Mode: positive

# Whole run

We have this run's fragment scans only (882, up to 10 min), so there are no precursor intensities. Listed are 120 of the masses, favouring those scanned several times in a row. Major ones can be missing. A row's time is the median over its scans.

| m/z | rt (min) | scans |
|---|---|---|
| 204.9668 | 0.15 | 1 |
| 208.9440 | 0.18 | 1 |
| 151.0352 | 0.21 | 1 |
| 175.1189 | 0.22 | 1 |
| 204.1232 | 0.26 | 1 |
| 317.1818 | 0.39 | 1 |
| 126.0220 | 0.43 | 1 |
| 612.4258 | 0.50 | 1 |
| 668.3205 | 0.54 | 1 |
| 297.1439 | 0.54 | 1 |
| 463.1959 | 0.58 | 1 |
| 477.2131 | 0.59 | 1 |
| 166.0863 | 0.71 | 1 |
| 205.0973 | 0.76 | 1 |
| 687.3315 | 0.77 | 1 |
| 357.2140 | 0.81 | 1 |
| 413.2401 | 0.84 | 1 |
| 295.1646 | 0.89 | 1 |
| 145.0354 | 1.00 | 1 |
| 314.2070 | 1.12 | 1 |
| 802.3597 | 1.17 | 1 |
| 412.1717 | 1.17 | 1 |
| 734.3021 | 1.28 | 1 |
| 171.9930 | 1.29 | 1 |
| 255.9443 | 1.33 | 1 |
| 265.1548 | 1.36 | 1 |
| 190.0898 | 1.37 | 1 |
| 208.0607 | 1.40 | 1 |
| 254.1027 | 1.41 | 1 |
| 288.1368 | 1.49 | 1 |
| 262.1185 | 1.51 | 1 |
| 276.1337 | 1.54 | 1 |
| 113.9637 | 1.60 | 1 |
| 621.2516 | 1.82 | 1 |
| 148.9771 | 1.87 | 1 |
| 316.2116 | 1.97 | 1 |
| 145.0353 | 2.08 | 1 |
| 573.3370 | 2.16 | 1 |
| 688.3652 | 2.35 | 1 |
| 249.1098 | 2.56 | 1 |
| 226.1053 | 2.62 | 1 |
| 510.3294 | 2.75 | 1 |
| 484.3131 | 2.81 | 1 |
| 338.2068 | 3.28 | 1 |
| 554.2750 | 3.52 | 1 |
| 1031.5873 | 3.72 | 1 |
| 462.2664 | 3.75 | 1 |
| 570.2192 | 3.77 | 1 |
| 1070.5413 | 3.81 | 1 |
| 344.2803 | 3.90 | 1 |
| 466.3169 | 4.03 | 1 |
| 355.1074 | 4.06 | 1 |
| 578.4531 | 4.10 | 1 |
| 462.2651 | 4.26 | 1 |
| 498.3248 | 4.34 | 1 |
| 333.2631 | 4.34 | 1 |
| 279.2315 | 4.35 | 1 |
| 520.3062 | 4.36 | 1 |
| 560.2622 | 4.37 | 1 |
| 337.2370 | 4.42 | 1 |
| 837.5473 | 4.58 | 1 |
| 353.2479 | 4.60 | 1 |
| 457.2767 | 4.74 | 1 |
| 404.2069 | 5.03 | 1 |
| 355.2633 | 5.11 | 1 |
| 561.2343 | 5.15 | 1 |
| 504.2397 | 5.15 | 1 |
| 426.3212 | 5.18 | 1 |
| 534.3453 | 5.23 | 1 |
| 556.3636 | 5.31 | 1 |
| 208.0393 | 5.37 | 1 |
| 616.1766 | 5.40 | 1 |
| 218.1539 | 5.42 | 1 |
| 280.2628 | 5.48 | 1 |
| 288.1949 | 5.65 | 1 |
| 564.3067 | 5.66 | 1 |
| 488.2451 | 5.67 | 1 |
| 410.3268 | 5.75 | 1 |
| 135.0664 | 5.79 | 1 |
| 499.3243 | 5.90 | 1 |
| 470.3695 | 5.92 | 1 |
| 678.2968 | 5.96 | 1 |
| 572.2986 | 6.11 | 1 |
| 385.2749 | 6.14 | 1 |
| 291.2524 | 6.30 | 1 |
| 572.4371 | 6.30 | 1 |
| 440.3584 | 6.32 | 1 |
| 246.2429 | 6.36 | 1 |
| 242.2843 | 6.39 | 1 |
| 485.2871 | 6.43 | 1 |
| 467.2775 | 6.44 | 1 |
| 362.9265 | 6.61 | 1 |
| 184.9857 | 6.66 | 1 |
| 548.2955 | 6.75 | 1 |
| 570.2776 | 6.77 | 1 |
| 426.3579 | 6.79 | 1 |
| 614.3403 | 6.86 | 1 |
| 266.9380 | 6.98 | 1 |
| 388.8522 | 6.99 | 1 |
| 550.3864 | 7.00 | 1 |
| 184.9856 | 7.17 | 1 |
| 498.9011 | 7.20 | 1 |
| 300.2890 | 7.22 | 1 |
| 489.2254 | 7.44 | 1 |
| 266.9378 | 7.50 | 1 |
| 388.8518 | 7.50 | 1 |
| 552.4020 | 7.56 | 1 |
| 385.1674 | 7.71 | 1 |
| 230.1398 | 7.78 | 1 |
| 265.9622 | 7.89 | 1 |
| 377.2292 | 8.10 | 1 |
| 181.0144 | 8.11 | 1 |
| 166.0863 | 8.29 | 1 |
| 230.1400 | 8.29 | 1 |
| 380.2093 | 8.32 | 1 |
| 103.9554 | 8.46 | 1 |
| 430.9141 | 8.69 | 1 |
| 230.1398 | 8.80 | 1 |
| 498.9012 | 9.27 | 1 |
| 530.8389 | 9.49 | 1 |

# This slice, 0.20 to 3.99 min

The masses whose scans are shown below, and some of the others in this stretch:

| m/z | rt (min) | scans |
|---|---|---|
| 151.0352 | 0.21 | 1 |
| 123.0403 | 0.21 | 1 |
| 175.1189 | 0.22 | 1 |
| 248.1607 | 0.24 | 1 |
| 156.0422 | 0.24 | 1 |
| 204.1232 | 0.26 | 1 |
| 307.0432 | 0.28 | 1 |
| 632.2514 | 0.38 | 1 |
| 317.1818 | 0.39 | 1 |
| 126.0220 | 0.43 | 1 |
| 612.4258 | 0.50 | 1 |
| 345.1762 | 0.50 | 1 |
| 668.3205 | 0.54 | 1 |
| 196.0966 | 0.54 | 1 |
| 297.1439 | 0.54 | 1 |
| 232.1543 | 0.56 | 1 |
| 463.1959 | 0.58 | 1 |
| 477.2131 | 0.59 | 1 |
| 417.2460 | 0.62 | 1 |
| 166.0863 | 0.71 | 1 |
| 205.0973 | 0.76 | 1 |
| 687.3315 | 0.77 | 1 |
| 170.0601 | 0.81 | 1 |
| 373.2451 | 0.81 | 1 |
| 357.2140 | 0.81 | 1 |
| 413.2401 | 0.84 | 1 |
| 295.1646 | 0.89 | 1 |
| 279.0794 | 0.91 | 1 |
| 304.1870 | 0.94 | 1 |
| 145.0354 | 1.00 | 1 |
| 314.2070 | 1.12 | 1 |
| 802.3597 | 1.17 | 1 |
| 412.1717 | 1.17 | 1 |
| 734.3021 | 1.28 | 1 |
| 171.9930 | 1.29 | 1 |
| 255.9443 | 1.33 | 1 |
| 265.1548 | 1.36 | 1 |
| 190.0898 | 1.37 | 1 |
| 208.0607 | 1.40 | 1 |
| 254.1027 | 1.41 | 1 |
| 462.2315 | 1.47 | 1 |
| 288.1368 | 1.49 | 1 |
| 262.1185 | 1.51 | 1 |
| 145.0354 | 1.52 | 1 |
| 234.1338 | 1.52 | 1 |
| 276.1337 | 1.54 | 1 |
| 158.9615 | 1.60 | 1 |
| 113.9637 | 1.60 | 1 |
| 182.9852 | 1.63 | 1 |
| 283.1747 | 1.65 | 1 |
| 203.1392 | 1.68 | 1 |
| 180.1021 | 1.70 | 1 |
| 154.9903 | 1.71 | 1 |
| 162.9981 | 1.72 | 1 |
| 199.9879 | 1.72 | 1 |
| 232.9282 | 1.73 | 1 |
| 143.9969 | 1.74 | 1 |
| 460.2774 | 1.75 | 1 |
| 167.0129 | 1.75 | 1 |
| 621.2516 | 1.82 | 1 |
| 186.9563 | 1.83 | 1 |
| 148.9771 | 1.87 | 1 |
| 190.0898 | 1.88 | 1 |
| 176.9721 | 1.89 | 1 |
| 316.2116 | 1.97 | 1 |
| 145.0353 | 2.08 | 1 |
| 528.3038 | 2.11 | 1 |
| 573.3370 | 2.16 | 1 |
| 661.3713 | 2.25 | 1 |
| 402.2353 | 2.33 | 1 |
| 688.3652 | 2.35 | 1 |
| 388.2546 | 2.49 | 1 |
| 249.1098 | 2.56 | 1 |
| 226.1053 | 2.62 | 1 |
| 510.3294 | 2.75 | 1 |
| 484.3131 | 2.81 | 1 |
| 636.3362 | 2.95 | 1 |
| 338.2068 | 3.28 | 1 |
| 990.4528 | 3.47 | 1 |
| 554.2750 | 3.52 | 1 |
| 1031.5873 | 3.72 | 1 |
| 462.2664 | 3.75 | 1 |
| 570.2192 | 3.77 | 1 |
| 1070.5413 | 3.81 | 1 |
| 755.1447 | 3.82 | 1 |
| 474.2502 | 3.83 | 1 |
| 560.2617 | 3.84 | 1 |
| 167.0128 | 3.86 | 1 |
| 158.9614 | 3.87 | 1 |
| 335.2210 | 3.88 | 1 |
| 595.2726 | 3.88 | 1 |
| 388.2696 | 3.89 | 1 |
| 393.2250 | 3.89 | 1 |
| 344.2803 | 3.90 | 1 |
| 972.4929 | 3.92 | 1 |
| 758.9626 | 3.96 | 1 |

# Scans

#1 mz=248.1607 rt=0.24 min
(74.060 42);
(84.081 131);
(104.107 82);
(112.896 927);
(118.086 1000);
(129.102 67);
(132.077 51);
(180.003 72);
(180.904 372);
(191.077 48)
Ion formula probably C10H22N3O4+. Another ion of the same compound would help confirm this. Much of the strong signal is not assigned to this ion.

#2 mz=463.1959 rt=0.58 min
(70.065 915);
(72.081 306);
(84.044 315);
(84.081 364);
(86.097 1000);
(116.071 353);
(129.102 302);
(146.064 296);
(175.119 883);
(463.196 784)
C17H31N6O7S+; most likely C17H30N6O7S as [M+H]+. No structure assigned. Confidence 0.88.
Peak assignments:
- 463.196 C17H31N6O7S+ (precursor)
- 175.119 C6H15N4O2+
- 146.064 C6H12NOS+
- 129.102 C6H13N2O+
- 116.071 C5H10NO2+
- 86.097 C5H12N+
- 84.081 C5H10N+
- 84.044 C4H6NO+
- 72.081 C4H10N+
- 70.065 C4H8N+

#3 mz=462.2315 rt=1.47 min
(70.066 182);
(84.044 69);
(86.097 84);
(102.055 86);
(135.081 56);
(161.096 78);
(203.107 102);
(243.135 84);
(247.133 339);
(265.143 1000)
[M+NH4]+ of C21H32O10; a weak lead is dihydrophaseic acid 4-O-glucoside, CC(C=CC1(O)C2(C)COC1(C)CC(OC1OC(CO)C(O)C(O)C1O)C2)=CC(=O)O or something close to it. Confidence 0.55.
Peak assignments:
- 265.143 C15H21O4+ (C6H15NO6 lost)
- 247.133 C15H19O3+
- 203.107 C13H15O2+
- 161.096 C11H13O+
- 135.081 C9H11O+

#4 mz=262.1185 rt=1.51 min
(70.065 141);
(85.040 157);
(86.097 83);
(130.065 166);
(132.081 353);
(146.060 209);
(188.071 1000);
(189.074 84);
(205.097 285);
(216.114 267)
[M+H]+ of C13H15N3O3; a weak lead is Glycyl-tryptophan, NCC(=O)NC(Cc1c[nH]c2ccccc12)C(=O)O or something close to it. Confidence 0.66.
Peak assignments:
- 216.114 C12H14N3O+ (CH2O2 lost)
- 205.097 C11H13N2O2+ (C2H3NO lost)
- 188.071 C11H10NO2+ (C2H6N2O lost)
- 146.060 C9H8NO+ (C4H8N2O2 lost)
- 132.081 C9H10N+ (C4H6N2O3 lost)
- 130.065 C9H8N+ (C4H8N2O3 lost)
- 86.097 C5H12N+ (C8H4N2O3 lost)
- 85.040 C3H5N2O+ (C10H11NO2 lost)
- 70.065 C4H8N+ (C9H8N2O3 lost)

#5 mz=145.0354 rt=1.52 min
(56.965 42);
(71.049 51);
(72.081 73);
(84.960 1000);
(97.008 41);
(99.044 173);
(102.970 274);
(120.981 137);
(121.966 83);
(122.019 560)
Fragments with one fitting formula: 99.044 C5H7O2+, 71.049 C4H7O+.

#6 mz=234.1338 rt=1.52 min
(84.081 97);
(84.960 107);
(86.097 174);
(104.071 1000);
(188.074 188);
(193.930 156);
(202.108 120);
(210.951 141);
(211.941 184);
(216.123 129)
[M+H]+ of C10H19NO5; best candidate, uncertain: Methyl pantothenate, COC(=O)CCNC(=O)C(O)C(C)(C)CO. A better scan would help confirm this. Confidence 0.51.
Possible structures for C10H19NO5 [M+H]+ (probability):
- Methyl pantothenate, COC(=O)CCNC(=O)C(O)C(C)(C)CO 0.51
- none of these 0.49
Peak assignments:
- 216.123 C10H18NO4+ (H2O lost)
- 202.108 C9H16NO4+ (CH4O lost)
- 104.071 C4H10NO2+ (C6H10O3 lost)
- 86.097 C5H12N+ (C5H8O5 lost)
- 84.081 C5H10N+ (C5H10O5 lost)

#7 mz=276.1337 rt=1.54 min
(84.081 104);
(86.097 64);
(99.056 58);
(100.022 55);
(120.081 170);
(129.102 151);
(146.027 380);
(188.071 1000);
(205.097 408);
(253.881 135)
[M+H]+ of C14H17N3O3; probably Alanyl-tryptophan, CC(N)C(=O)NC(Cc1c[nH]c2ccccc12)C(=O)O or a near isomer. Confidence 0.76.
Peak assignments:
- 205.097 C11H13N2O2+ (C3H5NO lost)
- 188.071 C11H10NO2+ (C3H8N2O lost)
- 129.102 C6H13N2O+ (C8H5NO2 lost)
- 120.081 C8H10N+ (C6H8N2O3 lost)
- 99.056 C4H7N2O+ (C10H11NO2 lost)
- 86.097 C5H12N+ (C9H6N2O3 lost)
- 84.081 C5H10N+ (C9H8N2O3 lost)

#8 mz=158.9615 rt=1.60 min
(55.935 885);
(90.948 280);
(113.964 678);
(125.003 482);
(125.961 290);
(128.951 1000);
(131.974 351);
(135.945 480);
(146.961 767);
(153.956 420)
Likely salt cluster ion. Confidence 0.80.

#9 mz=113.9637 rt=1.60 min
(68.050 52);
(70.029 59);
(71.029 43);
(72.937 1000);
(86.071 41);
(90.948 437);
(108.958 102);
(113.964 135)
Probably not a sample metabolite as such: iron adduct ion, FeC2H4NO+. Confidence 0.97.

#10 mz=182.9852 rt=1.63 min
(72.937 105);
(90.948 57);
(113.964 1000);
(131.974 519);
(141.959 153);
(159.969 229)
Likely inorganic or metal-containing ion. Confidence 0.80.

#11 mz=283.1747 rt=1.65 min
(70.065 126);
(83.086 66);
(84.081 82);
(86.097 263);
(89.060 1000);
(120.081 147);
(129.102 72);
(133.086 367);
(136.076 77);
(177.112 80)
Fragments with one fitting formula: 136.076 C8H10NO+, 133.086 C6H13O3+, 129.102 C6H13N2O+, 120.081 C8H10N+, 89.060 C4H9O2+, 86.097 C5H12N+, 84.081 C5H10N+, 83.086 C6H11+, 70.065 C4H8N+.

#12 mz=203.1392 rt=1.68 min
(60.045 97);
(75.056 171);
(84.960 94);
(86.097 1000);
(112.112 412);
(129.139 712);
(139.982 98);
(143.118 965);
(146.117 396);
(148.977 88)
C9H19N2O3+; most likely C9H18N2O3 as [M+H]+. No structure assigned. Confidence 0.83.
Possible structures for C9H18N2O3 [M+H]+ (probability):
- methyl (2S,3S)-2-[(2-aminoacetyl)amino]-3-methylpentanoate, CCC(C)C(NC(=O)CN)C(=O)OC 0.11
- none of these 0.89
Peak assignments:
- 146.117 C7H16NO2+ (C2H3NO lost)
- 143.118 C7H15N2O+ (C2H4O2 lost)
- 129.139 C7H17N2+ (C2H2O3 lost)
- 112.112 C7H14N+ (C2H5NO3 lost)
- 86.097 C5H12N+ (C4H7NO3 lost)
- 75.056 C2H7N2O+ (C7H12O2 lost)
- 60.045 C2H6NO+ (C7H13NO2 lost)

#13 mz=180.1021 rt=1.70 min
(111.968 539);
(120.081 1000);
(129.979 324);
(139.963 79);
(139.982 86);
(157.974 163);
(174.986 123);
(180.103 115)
Likely Methyl l-phenylalaninate, COC(=O)C(N)Cc1ccccc1 (C10H13NO2, [M+H]+). Much of the strong signal is not assigned to this ion.

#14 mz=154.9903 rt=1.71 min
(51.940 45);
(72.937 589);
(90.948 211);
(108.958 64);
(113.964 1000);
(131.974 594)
Likely inorganic or metal-containing ion. Confidence 0.80.

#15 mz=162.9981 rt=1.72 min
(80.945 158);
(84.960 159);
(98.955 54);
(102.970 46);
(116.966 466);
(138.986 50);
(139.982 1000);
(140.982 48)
Likely inorganic or metal-containing ion. Confidence 0.80.

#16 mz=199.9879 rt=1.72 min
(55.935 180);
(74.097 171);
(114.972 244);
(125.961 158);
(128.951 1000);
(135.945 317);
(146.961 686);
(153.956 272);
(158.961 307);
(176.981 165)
Likely inorganic or metal-containing ion. Confidence 0.80.

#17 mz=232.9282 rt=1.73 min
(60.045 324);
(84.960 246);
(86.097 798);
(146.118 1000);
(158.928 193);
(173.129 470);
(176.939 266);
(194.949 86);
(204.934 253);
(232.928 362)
Likely inorganic or metal-containing ion. A better scan would help confirm this. Confidence 0.78.

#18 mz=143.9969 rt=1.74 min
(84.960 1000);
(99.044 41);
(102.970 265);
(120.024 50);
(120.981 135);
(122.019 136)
Likely inorganic or metal-containing ion. Confidence 0.80.

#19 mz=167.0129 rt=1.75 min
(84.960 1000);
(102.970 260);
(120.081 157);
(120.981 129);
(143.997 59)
Probably not a sample metabolite as such: calcium adduct ion, CaC5H7N2O2+. Confidence 0.86.

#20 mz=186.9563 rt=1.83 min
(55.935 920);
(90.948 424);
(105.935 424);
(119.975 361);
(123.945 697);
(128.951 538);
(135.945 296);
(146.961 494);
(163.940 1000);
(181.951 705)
Likely inorganic or metal-containing ion. Confidence 0.80.

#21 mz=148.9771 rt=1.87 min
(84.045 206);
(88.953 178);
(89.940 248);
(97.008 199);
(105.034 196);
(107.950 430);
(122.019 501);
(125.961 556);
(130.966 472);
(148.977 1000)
Probably not a sample metabolite as such: iron adduct ion, FeC2H7NO3+. Confidence 0.97.

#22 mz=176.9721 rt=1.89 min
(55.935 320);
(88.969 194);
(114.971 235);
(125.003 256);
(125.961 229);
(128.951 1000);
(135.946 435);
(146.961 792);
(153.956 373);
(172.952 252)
Likely inorganic or metal-containing ion. Confidence 0.80.

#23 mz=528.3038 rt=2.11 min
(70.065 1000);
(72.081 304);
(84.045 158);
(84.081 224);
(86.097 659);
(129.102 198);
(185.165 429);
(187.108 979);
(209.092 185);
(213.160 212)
Ion formula probably C24H42N5O8+. Confidence 0.57.
Peak assignments:
- 213.160 C11H21N2O2+
- 209.092 C10H13N2O3+
- 187.108 C8H15N2O3+
- 185.165 C10H21N2O+
- 129.102 C6H13N2O+
- 86.097 C5H12N+
- 84.081 C5H10N+
- 84.045 C4H6NO+
- 72.081 C4H10N+
- 70.065 C4H8N+

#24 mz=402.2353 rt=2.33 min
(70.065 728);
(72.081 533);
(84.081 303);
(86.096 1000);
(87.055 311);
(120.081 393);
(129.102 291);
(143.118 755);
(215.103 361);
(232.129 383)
C17H32N5O6+; most likely C17H31N5O6 as [M+H]+. No structure assigned. Confidence 0.87. Class: Polypeptides.
Peak assignments:
- 232.129 C9H18N3O4+ (C8H14N2O2 lost)
- 215.103 C9H15N2O4+ (C8H17N3O2 lost)
- 143.118 C7H15N2O+
- 129.102 C6H13N2O+
- 120.081 C8H10N+
- 87.055 C3H7N2O+
- 86.096 C5H12N+
- 84.081 C5H10N+
- 72.081 C4H10N+
- 70.065 C4H8N+

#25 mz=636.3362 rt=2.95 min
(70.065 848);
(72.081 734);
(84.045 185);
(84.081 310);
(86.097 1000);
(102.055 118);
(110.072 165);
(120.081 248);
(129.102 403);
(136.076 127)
Ion formula probably C29H46N7O9+. Confidence 0.55.
Peak assignments:
- 136.076 C8H10NO+
- 129.102 C6H13N2O+
- 120.081 C8H10N+
- 110.072 C5H8N3+
- 102.055 C4H8NO2+
- 86.097 C5H12N+
- 84.081 C5H10N+
- 84.045 C4H6NO+
- 72.081 C4H10N+
- 70.065 C4H8N+

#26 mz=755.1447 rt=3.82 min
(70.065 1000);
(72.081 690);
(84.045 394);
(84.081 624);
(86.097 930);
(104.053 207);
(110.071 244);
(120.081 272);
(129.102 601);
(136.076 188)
Fragments with one fitting formula: 136.076 C8H10NO+, 129.102 C6H13N2O+, 120.081 C8H10N+, 110.071 C5H8N3+, 86.097 C5H12N+, 84.081 C5H10N+, 84.045 C4H6NO+, 72.081 C4H10N+, 70.065 C4H8N+.

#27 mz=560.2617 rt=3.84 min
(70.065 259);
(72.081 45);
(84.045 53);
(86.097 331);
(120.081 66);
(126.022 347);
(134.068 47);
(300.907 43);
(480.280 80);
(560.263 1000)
Fragments with one fitting formula: 120.081 C8H10N+, 86.097 C5H12N+, 84.045 C4H6NO+, 72.081 C4H10N+, 70.065 C4H8N+.

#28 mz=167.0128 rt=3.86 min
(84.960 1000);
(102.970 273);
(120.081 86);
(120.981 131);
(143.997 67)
Likely inorganic or metal-containing ion. Confidence 0.80.

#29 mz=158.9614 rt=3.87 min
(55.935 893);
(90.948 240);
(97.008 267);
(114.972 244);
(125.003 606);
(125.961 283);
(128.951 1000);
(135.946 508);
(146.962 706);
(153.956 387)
Likely salt cluster ion. Confidence 0.80.

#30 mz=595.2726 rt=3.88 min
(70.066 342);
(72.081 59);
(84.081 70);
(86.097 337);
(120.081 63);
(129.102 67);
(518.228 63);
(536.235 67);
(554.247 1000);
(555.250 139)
Ion formula probably C26H47N2O9S2+. Another ion of the same compound would help confirm this. Confidence 0.58.
Peak assignments:
- 554.247 C24H44NO9S2+ (C2H3N lost)
- 536.235 C24H42NO8S2+ (C2H5NO lost)
- 129.102 C6H13N2O+
- 120.081 C8H10N+
- 86.097 C5H12N+
- 84.081 C5H10N+
- 72.081 C4H10N+
- 70.066 C4H8N+

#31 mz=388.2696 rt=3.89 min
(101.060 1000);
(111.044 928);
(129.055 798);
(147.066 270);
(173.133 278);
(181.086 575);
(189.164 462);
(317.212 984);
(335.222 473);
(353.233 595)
[M+NH4]+ of C20H34O6; best candidate, uncertain: 6-keto-PGF1a, CCCCCC(O)C=CC1C(O)CC(O)C1CC(=O)CCCCC(=O)O. Confidence 0.60. Class: Fatty Acyls.
Possible structures for C20H34O6 [M+NH4]+ (probability):
- 6-keto-PGF1a, CCCCCC(O)C=CC1C(O)CC(O)C1CC(=O)CCCCC(=O)O 0.60
- CCCCCC(O)C=CC1C(O)CC2OC(C(O)CCCC(=O)O)CC21 0.05
- CCCCCC=CCC(O)C=CC(O)C1CC(O)C(CCCC(=O)O)O1 0.04
- none of these 0.31
Peak assignments:
- 353.233 C20H33O5+ (H2O + NH3 lost)
- 335.222 C20H31O4+ (2 H2O + NH3 lost)
- 317.212 C20H29O3+
- 189.164 C14H21+
- 181.086 C10H13O3+
- 173.133 C13H17+
- 147.066 C6H11O4+
- 129.055 C6H9O3+
- 111.044 C6H7O2+
- 101.060 C5H9O2+

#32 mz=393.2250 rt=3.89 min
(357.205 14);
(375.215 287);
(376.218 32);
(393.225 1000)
Elutes with scan 31, and together they fit one molecule, C20H34O6, as [M+NH4]+ there and [M+Na]+ here. [M+Na]+ of C20H34O6; best candidate, uncertain: 6-keto-PGF1a, CCCCCC(O)C=CC1C(O)CC(O)C1CC(=O)CCCCC(=O)O. Confidence 0.65. Class: Fatty Acyls.
Possible structures for C20H34O6 [M+Na]+ (probability):
- 6-keto-PGF1a, CCCCCC(O)C=CC1C(O)CC(O)C1CC(=O)CCCCC(=O)O 0.65
- TXB2, CCCCCC(O)C=CC1OC(O)CC(O)C1CC=CCCCC(=O)O 0.12
- 19R-Hydroxy-PGE1, CC(O)CCCC(O)C=CC1C(O)CC(=O)C1CCCCCCC(=O)O 0.06
- none of these 0.17
Peak assignments:
- 393.225 C20H34NaO6+ (precursor)
- 375.215 C20H32NaO5+ (H2O lost)

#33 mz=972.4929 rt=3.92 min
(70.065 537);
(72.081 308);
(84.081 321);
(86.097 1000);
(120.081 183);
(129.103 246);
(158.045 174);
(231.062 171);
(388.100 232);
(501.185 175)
Fragments with one fitting formula: 129.103 C6H13N2O+, 120.081 C8H10N+, 86.097 C5H12N+, 84.081 C5H10N+, 72.081 C4H10N+, 70.065 C4H8N+.

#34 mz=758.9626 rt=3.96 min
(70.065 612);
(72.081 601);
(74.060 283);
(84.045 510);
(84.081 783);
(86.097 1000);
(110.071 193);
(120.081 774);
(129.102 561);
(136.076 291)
Fragments with one fitting formula: 136.076 C8H10NO+, 129.102 C6H13N2O+, 120.081 C8H10N+, 110.071 C5H8N3+, 86.097 C5H12N+, 84.081 C5H10N+, 84.045 C4H6NO+, 74.060 C3H8NO+, 72.081 C4H10N+, 70.065 C4H8N+.

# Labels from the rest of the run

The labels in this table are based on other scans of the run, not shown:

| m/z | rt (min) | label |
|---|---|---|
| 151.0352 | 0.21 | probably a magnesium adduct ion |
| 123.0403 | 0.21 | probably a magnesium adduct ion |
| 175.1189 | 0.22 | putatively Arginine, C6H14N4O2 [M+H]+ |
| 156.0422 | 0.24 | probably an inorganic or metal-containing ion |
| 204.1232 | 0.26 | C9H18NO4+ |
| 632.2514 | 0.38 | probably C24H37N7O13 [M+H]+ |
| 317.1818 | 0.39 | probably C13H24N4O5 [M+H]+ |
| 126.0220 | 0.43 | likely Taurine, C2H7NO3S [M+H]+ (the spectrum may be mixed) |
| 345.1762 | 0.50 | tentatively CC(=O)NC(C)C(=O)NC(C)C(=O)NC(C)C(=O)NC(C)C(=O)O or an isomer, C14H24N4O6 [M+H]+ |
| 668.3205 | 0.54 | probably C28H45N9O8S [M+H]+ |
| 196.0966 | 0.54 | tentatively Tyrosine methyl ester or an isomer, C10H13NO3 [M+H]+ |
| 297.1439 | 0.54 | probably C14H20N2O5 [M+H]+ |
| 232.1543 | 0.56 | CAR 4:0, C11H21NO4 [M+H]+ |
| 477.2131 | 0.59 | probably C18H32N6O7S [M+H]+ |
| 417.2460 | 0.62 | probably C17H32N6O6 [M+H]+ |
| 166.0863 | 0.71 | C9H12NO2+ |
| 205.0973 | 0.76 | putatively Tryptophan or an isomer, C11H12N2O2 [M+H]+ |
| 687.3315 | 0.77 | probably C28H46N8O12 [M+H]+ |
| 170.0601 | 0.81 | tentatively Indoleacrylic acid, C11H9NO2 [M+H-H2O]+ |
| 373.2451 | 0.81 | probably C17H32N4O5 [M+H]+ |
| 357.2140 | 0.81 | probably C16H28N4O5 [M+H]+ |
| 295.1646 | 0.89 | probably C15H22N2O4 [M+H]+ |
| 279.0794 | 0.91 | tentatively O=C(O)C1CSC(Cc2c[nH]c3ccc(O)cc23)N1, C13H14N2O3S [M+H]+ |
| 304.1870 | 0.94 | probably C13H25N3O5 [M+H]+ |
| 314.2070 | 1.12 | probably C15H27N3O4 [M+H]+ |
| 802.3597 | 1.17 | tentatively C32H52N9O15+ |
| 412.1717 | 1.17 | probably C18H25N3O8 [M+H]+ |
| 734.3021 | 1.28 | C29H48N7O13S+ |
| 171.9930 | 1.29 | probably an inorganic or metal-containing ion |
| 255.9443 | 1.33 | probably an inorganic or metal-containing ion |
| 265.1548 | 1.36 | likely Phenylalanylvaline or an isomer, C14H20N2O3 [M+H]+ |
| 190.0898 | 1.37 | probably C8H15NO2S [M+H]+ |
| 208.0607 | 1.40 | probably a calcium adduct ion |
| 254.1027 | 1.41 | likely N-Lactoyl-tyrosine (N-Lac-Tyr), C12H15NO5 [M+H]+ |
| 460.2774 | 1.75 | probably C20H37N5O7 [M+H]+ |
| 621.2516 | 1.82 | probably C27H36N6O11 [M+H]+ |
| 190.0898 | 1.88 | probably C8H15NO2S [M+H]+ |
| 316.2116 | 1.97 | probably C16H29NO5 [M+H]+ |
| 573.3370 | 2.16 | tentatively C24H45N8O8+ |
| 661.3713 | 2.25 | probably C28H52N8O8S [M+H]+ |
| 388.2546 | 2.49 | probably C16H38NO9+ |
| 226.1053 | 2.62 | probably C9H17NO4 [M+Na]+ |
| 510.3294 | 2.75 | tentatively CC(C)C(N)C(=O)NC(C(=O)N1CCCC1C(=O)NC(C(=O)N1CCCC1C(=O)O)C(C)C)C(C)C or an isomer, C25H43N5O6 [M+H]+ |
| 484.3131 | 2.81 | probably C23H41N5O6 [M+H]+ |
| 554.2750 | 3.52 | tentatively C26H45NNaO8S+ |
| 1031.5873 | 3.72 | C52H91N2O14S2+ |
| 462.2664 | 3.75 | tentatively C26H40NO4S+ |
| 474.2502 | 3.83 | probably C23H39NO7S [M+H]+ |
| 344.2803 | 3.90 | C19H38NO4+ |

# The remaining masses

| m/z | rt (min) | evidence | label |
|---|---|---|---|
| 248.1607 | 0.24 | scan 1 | tentatively C10H22N3O4+ (the spectrum may be mixed) |
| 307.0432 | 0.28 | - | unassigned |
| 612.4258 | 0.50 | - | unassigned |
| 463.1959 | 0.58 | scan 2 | probably C17H30N6O7S [M+H]+ |
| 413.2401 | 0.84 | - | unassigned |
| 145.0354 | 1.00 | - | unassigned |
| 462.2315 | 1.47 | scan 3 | tentatively dihydrophaseic acid 4-O-glucoside or an isomer, C21H32O10 [M+NH4]+ |
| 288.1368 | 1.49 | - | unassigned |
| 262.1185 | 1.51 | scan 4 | tentatively Glycyl-tryptophan or an isomer, C13H15N3O3 [M+H]+ |
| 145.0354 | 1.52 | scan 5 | unassigned |
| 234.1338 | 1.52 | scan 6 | tentatively Methyl pantothenate, C10H19NO5 [M+H]+ |
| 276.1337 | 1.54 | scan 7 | likely Alanyl-tryptophan or an isomer, C14H17N3O3 [M+H]+ |
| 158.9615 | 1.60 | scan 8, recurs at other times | probably a salt cluster ion (perhaps background, or a peak's tail) |
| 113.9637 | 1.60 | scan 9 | probably an iron adduct ion |
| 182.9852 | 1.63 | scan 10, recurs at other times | probably an inorganic or metal-containing ion (perhaps background, or a peak's tail) |
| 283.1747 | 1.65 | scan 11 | unassigned |
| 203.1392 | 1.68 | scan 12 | probably C9H18N2O3 [M+H]+ |
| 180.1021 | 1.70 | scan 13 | likely Methyl l-phenylalaninate, C10H13NO2 [M+H]+ (the spectrum may be mixed) |
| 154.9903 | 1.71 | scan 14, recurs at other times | probably an inorganic or metal-containing ion (perhaps background, or a peak's tail) |
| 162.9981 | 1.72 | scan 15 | probably an inorganic or metal-containing ion |
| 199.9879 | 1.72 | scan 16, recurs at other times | probably an inorganic or metal-containing ion (perhaps background, or a peak's tail) |
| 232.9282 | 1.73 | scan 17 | probably an inorganic or metal-containing ion |
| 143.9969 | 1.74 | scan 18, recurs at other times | probably an inorganic or metal-containing ion (perhaps background, or a peak's tail) |
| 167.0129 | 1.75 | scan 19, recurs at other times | probably a calcium adduct ion (perhaps background, or a peak's tail) |
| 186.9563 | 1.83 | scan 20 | probably an inorganic or metal-containing ion |
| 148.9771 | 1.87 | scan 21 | probably an iron adduct ion |
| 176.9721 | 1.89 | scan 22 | probably an inorganic or metal-containing ion |
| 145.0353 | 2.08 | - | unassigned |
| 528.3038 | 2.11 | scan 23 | tentatively C24H42N5O8+ |
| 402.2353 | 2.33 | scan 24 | probably C17H31N5O6 [M+H]+ |
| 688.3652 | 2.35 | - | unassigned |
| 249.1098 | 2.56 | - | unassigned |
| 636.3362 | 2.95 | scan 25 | tentatively C29H46N7O9+ |
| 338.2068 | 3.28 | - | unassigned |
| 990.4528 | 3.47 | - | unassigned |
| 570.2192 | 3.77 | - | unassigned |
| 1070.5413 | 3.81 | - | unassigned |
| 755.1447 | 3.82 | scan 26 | unassigned |
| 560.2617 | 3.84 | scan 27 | unassigned |
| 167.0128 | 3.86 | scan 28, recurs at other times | probably an inorganic or metal-containing ion (perhaps background, or a peak's tail) |
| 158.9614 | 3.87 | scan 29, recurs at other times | probably a salt cluster ion (perhaps background, or a peak's tail) |
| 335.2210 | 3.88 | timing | probably [M+H-2H2O]+ of the molecule that gives 388.2696 (tentatively 6-keto-PGF1a) |
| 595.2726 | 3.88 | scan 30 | tentatively C26H47N2O9S2+ |
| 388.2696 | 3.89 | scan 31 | tentatively 6-keto-PGF1a, C20H34O6 [M+NH4]+ |
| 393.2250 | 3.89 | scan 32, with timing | probably [M+Na]+ of the molecule that gives 388.2696 (tentatively 6-keto-PGF1a) |
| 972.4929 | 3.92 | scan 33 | unassigned |
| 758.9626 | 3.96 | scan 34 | unassigned |

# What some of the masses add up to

- At 3.89 min, 3 masses probably come from one molecule, tentatively 6-keto-PGF1a (C20H34O6): 388.2696 [M+NH4]+, 393.2250 [M+Na]+ and 335.2210 [M+H-2H2O]+.